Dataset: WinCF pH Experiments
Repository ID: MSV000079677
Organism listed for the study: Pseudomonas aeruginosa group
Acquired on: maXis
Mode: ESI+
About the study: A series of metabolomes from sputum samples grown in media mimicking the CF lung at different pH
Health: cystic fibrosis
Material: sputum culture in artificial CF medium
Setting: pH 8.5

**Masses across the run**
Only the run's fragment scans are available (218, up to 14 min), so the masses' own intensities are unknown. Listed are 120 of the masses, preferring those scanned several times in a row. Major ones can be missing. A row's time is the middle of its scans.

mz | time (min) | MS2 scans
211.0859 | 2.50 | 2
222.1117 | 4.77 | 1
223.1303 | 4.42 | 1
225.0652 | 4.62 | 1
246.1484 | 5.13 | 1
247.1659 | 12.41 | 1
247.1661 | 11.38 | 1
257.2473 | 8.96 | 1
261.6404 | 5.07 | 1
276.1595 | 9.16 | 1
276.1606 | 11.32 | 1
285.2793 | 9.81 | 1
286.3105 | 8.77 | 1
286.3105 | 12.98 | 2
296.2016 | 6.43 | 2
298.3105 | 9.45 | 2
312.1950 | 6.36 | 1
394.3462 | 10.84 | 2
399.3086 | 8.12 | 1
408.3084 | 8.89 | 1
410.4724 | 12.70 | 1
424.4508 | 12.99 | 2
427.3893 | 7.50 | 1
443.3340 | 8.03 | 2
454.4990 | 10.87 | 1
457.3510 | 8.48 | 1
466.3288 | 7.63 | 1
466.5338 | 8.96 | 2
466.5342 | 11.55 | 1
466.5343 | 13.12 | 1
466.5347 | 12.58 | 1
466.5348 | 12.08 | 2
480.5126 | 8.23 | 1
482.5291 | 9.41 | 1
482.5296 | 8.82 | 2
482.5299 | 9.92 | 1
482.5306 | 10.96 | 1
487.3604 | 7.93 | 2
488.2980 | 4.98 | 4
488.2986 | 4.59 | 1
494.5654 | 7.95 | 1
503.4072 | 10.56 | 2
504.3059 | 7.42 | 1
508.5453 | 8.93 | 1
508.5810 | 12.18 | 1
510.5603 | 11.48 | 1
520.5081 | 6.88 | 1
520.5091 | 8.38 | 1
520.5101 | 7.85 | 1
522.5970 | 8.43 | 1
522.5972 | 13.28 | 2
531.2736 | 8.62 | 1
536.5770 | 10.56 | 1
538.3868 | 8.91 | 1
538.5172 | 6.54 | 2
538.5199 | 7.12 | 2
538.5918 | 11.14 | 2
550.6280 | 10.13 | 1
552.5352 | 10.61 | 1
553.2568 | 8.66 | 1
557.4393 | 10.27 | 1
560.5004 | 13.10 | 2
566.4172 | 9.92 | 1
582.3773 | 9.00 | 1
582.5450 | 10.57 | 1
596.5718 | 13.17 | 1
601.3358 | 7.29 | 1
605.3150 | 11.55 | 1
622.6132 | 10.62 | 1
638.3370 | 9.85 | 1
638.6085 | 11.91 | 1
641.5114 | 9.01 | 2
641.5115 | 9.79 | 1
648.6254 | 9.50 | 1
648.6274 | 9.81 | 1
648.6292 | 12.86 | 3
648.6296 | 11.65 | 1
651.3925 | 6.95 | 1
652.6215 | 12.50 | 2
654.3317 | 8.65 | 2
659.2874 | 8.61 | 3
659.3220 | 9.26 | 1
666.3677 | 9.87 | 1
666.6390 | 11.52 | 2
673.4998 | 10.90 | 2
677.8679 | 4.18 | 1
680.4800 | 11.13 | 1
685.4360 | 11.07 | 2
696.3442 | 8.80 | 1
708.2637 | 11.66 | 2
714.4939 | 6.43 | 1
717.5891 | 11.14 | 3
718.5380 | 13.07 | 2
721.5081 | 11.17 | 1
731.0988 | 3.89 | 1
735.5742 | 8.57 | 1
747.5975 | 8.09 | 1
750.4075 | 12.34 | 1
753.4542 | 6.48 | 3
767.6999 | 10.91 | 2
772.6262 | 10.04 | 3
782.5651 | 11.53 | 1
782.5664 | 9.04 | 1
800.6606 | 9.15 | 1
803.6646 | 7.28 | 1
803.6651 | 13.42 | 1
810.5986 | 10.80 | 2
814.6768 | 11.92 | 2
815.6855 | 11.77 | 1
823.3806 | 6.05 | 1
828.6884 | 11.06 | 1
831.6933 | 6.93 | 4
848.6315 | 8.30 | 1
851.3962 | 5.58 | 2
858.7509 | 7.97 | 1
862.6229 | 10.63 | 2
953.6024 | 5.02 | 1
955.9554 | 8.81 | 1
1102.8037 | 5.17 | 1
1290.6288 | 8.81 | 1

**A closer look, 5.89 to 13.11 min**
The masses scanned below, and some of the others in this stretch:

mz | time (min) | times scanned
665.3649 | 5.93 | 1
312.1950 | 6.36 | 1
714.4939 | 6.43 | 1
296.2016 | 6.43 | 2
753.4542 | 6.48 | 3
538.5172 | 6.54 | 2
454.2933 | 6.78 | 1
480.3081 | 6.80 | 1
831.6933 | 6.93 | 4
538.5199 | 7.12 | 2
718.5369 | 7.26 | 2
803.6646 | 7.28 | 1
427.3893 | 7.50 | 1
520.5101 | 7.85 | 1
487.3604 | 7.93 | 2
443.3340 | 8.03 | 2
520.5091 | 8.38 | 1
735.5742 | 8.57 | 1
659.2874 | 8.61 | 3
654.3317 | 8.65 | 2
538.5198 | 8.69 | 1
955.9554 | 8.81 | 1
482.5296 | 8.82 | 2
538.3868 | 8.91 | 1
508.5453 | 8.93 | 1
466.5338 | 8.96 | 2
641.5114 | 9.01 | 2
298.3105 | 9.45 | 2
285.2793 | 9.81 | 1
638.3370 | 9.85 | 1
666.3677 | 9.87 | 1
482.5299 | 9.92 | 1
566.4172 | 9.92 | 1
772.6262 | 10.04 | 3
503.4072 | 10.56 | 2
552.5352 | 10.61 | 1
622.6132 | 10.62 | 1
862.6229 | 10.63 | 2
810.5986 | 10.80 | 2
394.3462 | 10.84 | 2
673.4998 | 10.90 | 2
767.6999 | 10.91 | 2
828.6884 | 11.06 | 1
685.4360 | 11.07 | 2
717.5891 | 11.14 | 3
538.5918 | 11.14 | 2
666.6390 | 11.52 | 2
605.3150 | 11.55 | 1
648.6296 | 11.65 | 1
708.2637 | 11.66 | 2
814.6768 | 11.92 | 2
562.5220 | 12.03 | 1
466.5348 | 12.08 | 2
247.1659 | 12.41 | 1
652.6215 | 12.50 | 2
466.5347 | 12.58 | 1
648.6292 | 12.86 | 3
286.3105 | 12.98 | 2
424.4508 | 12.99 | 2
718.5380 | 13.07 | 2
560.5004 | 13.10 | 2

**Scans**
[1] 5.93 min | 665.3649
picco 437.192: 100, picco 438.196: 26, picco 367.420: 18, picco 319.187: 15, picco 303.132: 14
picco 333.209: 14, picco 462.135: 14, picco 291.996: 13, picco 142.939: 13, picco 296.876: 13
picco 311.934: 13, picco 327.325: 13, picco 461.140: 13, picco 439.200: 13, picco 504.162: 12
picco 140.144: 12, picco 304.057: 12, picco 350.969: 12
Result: Low-mass fragments fit 140.144 C9H18N+. Formula: undetermined. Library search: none.

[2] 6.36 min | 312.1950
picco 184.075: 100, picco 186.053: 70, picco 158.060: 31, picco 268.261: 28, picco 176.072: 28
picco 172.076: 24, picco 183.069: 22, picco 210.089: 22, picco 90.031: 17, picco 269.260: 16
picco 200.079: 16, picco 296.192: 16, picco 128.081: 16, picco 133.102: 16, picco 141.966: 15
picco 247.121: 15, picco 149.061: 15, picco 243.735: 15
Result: Low-mass fragments fit 133.102 C10H13+. Formula: undetermined. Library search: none.

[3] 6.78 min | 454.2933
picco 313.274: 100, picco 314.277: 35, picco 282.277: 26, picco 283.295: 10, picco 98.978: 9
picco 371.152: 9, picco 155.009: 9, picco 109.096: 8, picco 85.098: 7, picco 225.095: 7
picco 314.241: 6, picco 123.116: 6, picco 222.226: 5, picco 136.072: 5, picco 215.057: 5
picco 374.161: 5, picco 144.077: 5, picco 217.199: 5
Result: [M+H]+ of LPE 16:0, C21H44NO7P (rule-based lipid annotation).
Fragment ions:
123.116 = C9H15+
313.274 = C19H37O3+ (C2H8NO4P lost)

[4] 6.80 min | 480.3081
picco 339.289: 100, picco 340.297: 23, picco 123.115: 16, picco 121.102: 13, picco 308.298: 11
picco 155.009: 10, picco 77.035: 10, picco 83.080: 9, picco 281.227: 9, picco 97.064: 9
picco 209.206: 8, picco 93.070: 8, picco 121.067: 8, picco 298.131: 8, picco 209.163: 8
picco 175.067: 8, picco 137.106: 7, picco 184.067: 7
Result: The ion is C23H47NO7P+.
Fragment ions:
93.070 = C7H9+
97.064 = C6H9O+
121.102 = C9H13+
281.227 = C21H29+
339.289 = C21H39O3+ (C2H8NO4P lost)

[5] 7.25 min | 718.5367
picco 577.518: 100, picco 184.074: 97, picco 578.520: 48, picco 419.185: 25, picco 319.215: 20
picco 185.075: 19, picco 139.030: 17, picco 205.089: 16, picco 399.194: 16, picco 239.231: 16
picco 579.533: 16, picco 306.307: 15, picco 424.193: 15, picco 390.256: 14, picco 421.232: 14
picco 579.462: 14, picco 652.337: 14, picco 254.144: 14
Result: The ion is C39H77NO8P+. Likely class: Glycerophospholipids.
Fragment ions:
184.074 = C5H15NO4P+
205.089 = C15H11N+•
319.215 = C19H29NO3+•
421.232 = C20H38O7P+
577.518 = C37H69O4+ (C2H8NO4P lost)
579.533 = C37H71O4+ (C2H6NO4P lost)

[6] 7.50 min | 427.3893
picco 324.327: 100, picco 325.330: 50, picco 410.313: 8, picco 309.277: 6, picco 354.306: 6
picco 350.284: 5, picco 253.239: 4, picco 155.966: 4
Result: C25H51N2O3+; most likely C25H50N2O3 as [M+H]+. No structure assigned.
Fragment ions:
309.277 = C20H37O2+ (C5H14N2O lost)
324.327 = C21H42NO+ (C4H9NO2 lost)
Structure candidates for C25H50N2O3 [M+H]+, most likely first:
carboxymethyl-dimethyl-[3-(octadecanoylamino)propyl]azanium, CCCCCCCCCCCCCCCCCC(=O)NCCC[N+](C)(C)CC(=O)[O-]: 38%
CC(C)CCCCCCCCCCCCCCC(=O)NCCC[N+](C)(C)CC(=O)[O-]: 6%
not listed: 56%

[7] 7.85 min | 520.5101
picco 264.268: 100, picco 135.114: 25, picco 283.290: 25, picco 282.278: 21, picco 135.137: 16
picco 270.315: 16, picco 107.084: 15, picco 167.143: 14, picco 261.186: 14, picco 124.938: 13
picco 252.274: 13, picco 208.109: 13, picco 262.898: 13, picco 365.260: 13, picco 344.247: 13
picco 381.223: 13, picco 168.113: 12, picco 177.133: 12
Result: Cer 18:1;O2/16:0, C34H67NO3, [M+H-H2O]+; ceramide by its class-specific fragments.
Fragment ions:
167.143 = C11H19O+
264.268 = C18H34N+
270.315 = C18H40N+
282.278 = C18H36NO+

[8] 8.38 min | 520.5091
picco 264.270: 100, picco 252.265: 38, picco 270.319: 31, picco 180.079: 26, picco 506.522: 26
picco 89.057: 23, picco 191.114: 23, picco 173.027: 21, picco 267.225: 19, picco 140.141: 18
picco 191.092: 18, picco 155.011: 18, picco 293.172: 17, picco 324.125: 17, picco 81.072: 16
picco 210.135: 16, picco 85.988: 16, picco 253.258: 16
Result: The fragments point to ceramide: Cer 18:1;O2/16:0, C34H67NO3, [M+H-H2O]+.
Fragment ions:
264.270 = C18H34N+

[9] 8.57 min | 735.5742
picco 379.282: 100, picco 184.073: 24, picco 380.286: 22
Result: The ion is C42H80NaO8+.

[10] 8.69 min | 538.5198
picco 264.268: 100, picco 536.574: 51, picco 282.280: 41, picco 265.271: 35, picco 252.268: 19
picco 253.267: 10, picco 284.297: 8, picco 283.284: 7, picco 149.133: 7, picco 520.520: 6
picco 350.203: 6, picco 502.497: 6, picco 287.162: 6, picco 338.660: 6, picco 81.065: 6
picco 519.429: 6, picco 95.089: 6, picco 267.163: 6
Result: Lipid: Cer 18:1;O2/16:0 (C34H67NO3, [M+H]+).
Fragment ions:
149.133 = C11H17+
252.268 = C17H34N+
264.268 = C18H34N+
282.280 = C18H36NO+
502.497 = C34H64NO+ (2 H2O lost)

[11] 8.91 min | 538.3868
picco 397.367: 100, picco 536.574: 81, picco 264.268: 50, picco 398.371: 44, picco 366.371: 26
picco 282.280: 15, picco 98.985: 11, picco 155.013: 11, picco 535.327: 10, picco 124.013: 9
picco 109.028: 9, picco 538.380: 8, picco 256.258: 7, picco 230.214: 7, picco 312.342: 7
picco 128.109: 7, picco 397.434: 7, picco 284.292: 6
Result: Fragments are those of a lysophosphatidylethanolamine. Mass fits LPE 22:0, C27H56NO7P, as [M+H]+.
Fragment ions:
98.985 = H4O4P+
109.028 = C6H5O2+
264.268 = C18H34N+
282.280 = C18H36NO+
366.371 = C24H48NO+ (C3H9O6P lost)
397.367 = C25H49O3+ (C2H8NO4P lost)
538.380 = C27H57NO7P+ precursor

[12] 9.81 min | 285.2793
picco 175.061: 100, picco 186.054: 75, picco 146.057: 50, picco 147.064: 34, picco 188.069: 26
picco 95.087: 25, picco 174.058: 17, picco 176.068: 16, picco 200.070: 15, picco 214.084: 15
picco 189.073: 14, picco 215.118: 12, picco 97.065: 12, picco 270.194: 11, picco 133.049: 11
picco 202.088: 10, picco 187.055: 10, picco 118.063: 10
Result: Ion formula probably C18H37O2+. Much of the strong signal is not assigned to this ion.

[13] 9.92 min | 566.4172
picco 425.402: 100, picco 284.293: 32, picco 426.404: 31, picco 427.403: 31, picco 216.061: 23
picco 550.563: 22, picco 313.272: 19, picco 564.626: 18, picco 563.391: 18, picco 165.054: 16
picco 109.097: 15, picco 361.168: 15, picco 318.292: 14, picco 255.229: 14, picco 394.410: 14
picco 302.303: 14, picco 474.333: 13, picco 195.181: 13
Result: Fragments are those of a lysophosphatidylethanolamine. Mass fits LPE 24:0, C29H60NO7P, as [M+H]+.
Fragment ions:
165.054 = C9H9O3+
284.293 = C18H38NO+
313.272 = C19H37O3+

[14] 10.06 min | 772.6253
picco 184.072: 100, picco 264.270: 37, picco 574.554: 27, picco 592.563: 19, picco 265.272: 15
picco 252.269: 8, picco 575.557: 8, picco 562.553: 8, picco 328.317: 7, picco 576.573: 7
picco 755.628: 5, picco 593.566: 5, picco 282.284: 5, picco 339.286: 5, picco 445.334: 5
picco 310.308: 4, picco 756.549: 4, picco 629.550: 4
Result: [M+H]+ of PC O-36:2, C44H86NO7P (rule-based lipid annotation). Only the total of carbons and double bonds is known.
Fragment ions:
184.072 = C5H15NO4P+
252.269 = C17H34N+
264.270 = C18H34N+
310.308 = C20H40NO+
562.553 = C37H72NO2+
574.554 = C38H72NO2+ (C6H15O5P lost)
576.573 = C38H74NO2+ (C6H13O5P lost)
592.563 = C38H74NO3+ (C6H13O4P lost)
629.550 = C41H73O4+

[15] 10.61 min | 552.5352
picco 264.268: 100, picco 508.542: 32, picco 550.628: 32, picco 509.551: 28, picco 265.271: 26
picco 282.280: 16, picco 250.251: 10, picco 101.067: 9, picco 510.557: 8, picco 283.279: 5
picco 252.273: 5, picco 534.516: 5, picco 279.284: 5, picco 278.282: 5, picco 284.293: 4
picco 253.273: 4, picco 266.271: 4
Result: Level 3: Cer 18:1;O2/17:0 | C35H69NO3 | [M+H]+.
Fragment ions:
264.268 = C18H34N+
278.282 = C19H36N+
282.280 = C18H36NO+
284.293 = C18H38NO+
508.542 = C34H70NO+ (CO2 lost)

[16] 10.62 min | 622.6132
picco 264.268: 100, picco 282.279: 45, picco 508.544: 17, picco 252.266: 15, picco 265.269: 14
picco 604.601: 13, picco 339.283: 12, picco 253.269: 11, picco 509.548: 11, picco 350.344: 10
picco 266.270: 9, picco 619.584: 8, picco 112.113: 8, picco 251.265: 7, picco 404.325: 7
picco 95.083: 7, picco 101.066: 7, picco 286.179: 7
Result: Level 3: Cer 18:1;O2/22:0 | C40H79NO3 | [M+H]+.
Fragment ions:
264.268 = C18H34N+
282.279 = C18H36NO+
350.344 = C23H44NO+
508.544 = C34H70NO+ (C6H10O2 lost)
604.601 = C40H78NO2+ (H2O lost)

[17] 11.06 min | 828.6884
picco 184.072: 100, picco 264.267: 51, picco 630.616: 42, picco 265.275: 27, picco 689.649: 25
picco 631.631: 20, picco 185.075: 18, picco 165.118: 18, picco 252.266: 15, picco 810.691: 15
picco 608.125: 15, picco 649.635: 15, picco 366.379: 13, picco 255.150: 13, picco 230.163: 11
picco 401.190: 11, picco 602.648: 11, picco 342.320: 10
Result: Lipid: PC O-40:2 (C48H94NO7P, [M+H]+).
Fragment ions:
264.267 = C18H34N+
630.616 = C42H80NO2+ (C6H15O5P lost)

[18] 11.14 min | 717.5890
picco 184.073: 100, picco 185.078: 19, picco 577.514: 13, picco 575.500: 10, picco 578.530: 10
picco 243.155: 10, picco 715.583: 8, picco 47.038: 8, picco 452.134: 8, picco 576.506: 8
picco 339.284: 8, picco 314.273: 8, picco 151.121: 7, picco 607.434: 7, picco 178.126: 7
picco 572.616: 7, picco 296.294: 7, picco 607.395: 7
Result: Lipid: SM 35:1;O2 (C40H81N2O6P, [M+H]+).
Fragment ions:
184.073 = C5H15NO4P+
296.294 = C19H38NO+

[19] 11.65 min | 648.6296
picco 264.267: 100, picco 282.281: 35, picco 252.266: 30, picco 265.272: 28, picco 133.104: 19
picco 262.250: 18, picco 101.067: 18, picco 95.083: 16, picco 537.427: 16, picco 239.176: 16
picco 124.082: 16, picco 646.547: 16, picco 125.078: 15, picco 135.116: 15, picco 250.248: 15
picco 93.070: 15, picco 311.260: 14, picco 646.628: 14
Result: Lipid: Cer 18:1;O2/24:1 (C42H81NO3, [M+H]+). Double-bond positions are not determined.
Fragment ions:
93.070 = C7H9+
135.116 = C10H15+
264.267 = C18H34N+

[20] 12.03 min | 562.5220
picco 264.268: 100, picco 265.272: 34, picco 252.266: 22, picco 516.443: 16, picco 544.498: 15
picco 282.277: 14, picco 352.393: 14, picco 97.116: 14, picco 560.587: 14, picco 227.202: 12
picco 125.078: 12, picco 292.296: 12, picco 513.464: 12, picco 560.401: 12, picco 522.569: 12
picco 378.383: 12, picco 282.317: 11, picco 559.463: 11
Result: Level 3: Cer 18:1;O2/18:2 | C36H67NO3 | [M+H]+.
Fragment ions:
264.268 = C18H34N+
282.277 = C18H36NO+
282.317 = C19H40N+
352.393 = C24H50N+
513.464 = C35H61O2+

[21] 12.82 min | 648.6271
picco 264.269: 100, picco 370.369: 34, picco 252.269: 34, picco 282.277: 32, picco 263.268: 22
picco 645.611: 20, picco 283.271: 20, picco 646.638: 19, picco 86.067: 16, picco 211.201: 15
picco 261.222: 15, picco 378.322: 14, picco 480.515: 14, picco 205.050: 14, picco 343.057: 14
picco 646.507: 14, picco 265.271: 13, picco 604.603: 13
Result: The fragments point to ceramide: Cer 18:1;O2/24:1, C42H81NO3, [M+H]+. Double-bond positions are not determined.
Fragment ions:
252.269 = C17H34N+
261.222 = C18H29O+
264.269 = C18H34N+
370.369 = C23H48NO2+
480.515 = C32H66NO+ (C10H16O2 lost)
604.603 = C40H78NO2+ (C2H4O lost)

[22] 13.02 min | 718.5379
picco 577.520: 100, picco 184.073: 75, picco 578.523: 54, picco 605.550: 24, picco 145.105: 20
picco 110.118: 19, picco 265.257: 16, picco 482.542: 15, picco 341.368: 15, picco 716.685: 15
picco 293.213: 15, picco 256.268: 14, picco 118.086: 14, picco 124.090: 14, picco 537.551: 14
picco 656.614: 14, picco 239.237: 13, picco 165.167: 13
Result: The ion is C39H77NO8P+. Likely class: Glycerophospholipids.
Fragment ions:
118.086 = C5H12NO2+
184.073 = C5H15NO4P+
239.237 = C16H31O+
293.213 = C18H29O3+
577.520 = C37H69O4+ (C2H8NO4P lost)
578.523 = C33H73NO4P+ (C6H4O4 lost)

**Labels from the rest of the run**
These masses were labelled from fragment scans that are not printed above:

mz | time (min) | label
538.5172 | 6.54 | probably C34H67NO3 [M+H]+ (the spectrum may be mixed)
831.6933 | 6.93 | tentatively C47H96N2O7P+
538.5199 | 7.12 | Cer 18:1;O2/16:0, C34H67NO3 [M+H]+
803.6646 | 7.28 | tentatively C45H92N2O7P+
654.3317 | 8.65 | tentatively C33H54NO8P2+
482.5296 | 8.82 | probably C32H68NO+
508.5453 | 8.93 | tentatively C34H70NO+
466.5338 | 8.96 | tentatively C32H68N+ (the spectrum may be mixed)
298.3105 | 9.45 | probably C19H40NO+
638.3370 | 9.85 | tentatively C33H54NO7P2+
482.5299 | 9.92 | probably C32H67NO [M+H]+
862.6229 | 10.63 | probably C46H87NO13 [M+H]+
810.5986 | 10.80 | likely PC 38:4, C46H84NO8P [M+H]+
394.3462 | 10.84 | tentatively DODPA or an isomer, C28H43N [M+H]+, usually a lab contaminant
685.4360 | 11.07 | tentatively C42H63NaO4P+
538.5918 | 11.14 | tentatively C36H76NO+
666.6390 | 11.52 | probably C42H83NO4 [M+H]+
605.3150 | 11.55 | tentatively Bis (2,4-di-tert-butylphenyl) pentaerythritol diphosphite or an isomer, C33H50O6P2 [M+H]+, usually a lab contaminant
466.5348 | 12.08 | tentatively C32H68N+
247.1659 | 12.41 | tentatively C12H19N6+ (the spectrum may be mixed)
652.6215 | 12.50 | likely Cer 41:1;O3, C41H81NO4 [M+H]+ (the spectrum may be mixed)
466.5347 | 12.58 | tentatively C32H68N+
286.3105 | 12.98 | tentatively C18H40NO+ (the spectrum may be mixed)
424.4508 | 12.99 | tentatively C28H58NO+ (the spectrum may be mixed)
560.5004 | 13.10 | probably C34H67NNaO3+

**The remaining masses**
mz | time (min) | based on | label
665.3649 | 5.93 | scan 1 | no label
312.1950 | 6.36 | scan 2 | no label
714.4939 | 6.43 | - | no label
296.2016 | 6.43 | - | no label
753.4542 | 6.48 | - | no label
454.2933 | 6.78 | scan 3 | LPE 16:0, C21H44NO7P [M+H]+
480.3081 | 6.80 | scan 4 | C23H47NO7P+
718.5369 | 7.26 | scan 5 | C39H77NO8P+
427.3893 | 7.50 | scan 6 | probably C25H50N2O3 [M+H]+
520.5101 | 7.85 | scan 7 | Cer 18:1;O2/16:0, C34H67NO3 [M+H-H2O]+
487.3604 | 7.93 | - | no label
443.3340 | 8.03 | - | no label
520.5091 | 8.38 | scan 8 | Cer 18:1;O2/16:0, C34H67NO3 [M+H-H2O]+
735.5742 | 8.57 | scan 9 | C42H80NaO8+
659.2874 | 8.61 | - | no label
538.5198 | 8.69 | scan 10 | Cer 18:1;O2/16:0, C34H67NO3 [M+H]+
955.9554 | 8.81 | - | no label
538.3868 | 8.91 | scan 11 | LPE 22:0, C27H56NO7P [M+H]+
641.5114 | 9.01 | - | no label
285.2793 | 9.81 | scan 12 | tentatively C18H37O2+ (the spectrum may be mixed)
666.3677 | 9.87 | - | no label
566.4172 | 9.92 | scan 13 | LPE 24:0, C29H60NO7P [M+H]+
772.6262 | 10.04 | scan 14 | PC O-36:2, C44H86NO7P [M+H]+
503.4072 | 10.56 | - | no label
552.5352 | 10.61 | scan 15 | Cer 18:1;O2/17:0, C35H69NO3 [M+H]+
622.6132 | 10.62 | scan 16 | Cer 18:1;O2/22:0, C40H79NO3 [M+H]+
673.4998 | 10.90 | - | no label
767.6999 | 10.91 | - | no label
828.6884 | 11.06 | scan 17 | PC O-40:2, C48H94NO7P [M+H]+
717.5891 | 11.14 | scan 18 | SM 35:1;O2, C40H81N2O6P [M+H]+
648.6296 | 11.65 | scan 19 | Cer 18:1;O2/24:1, C42H81NO3 [M+H]+
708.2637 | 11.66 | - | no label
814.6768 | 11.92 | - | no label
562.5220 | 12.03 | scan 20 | Cer 18:1;O2/18:2, C36H67NO3 [M+H]+
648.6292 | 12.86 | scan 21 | Cer 18:1;O2/24:1, C42H81NO3 [M+H]+
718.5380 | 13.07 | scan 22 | C39H77NO8P+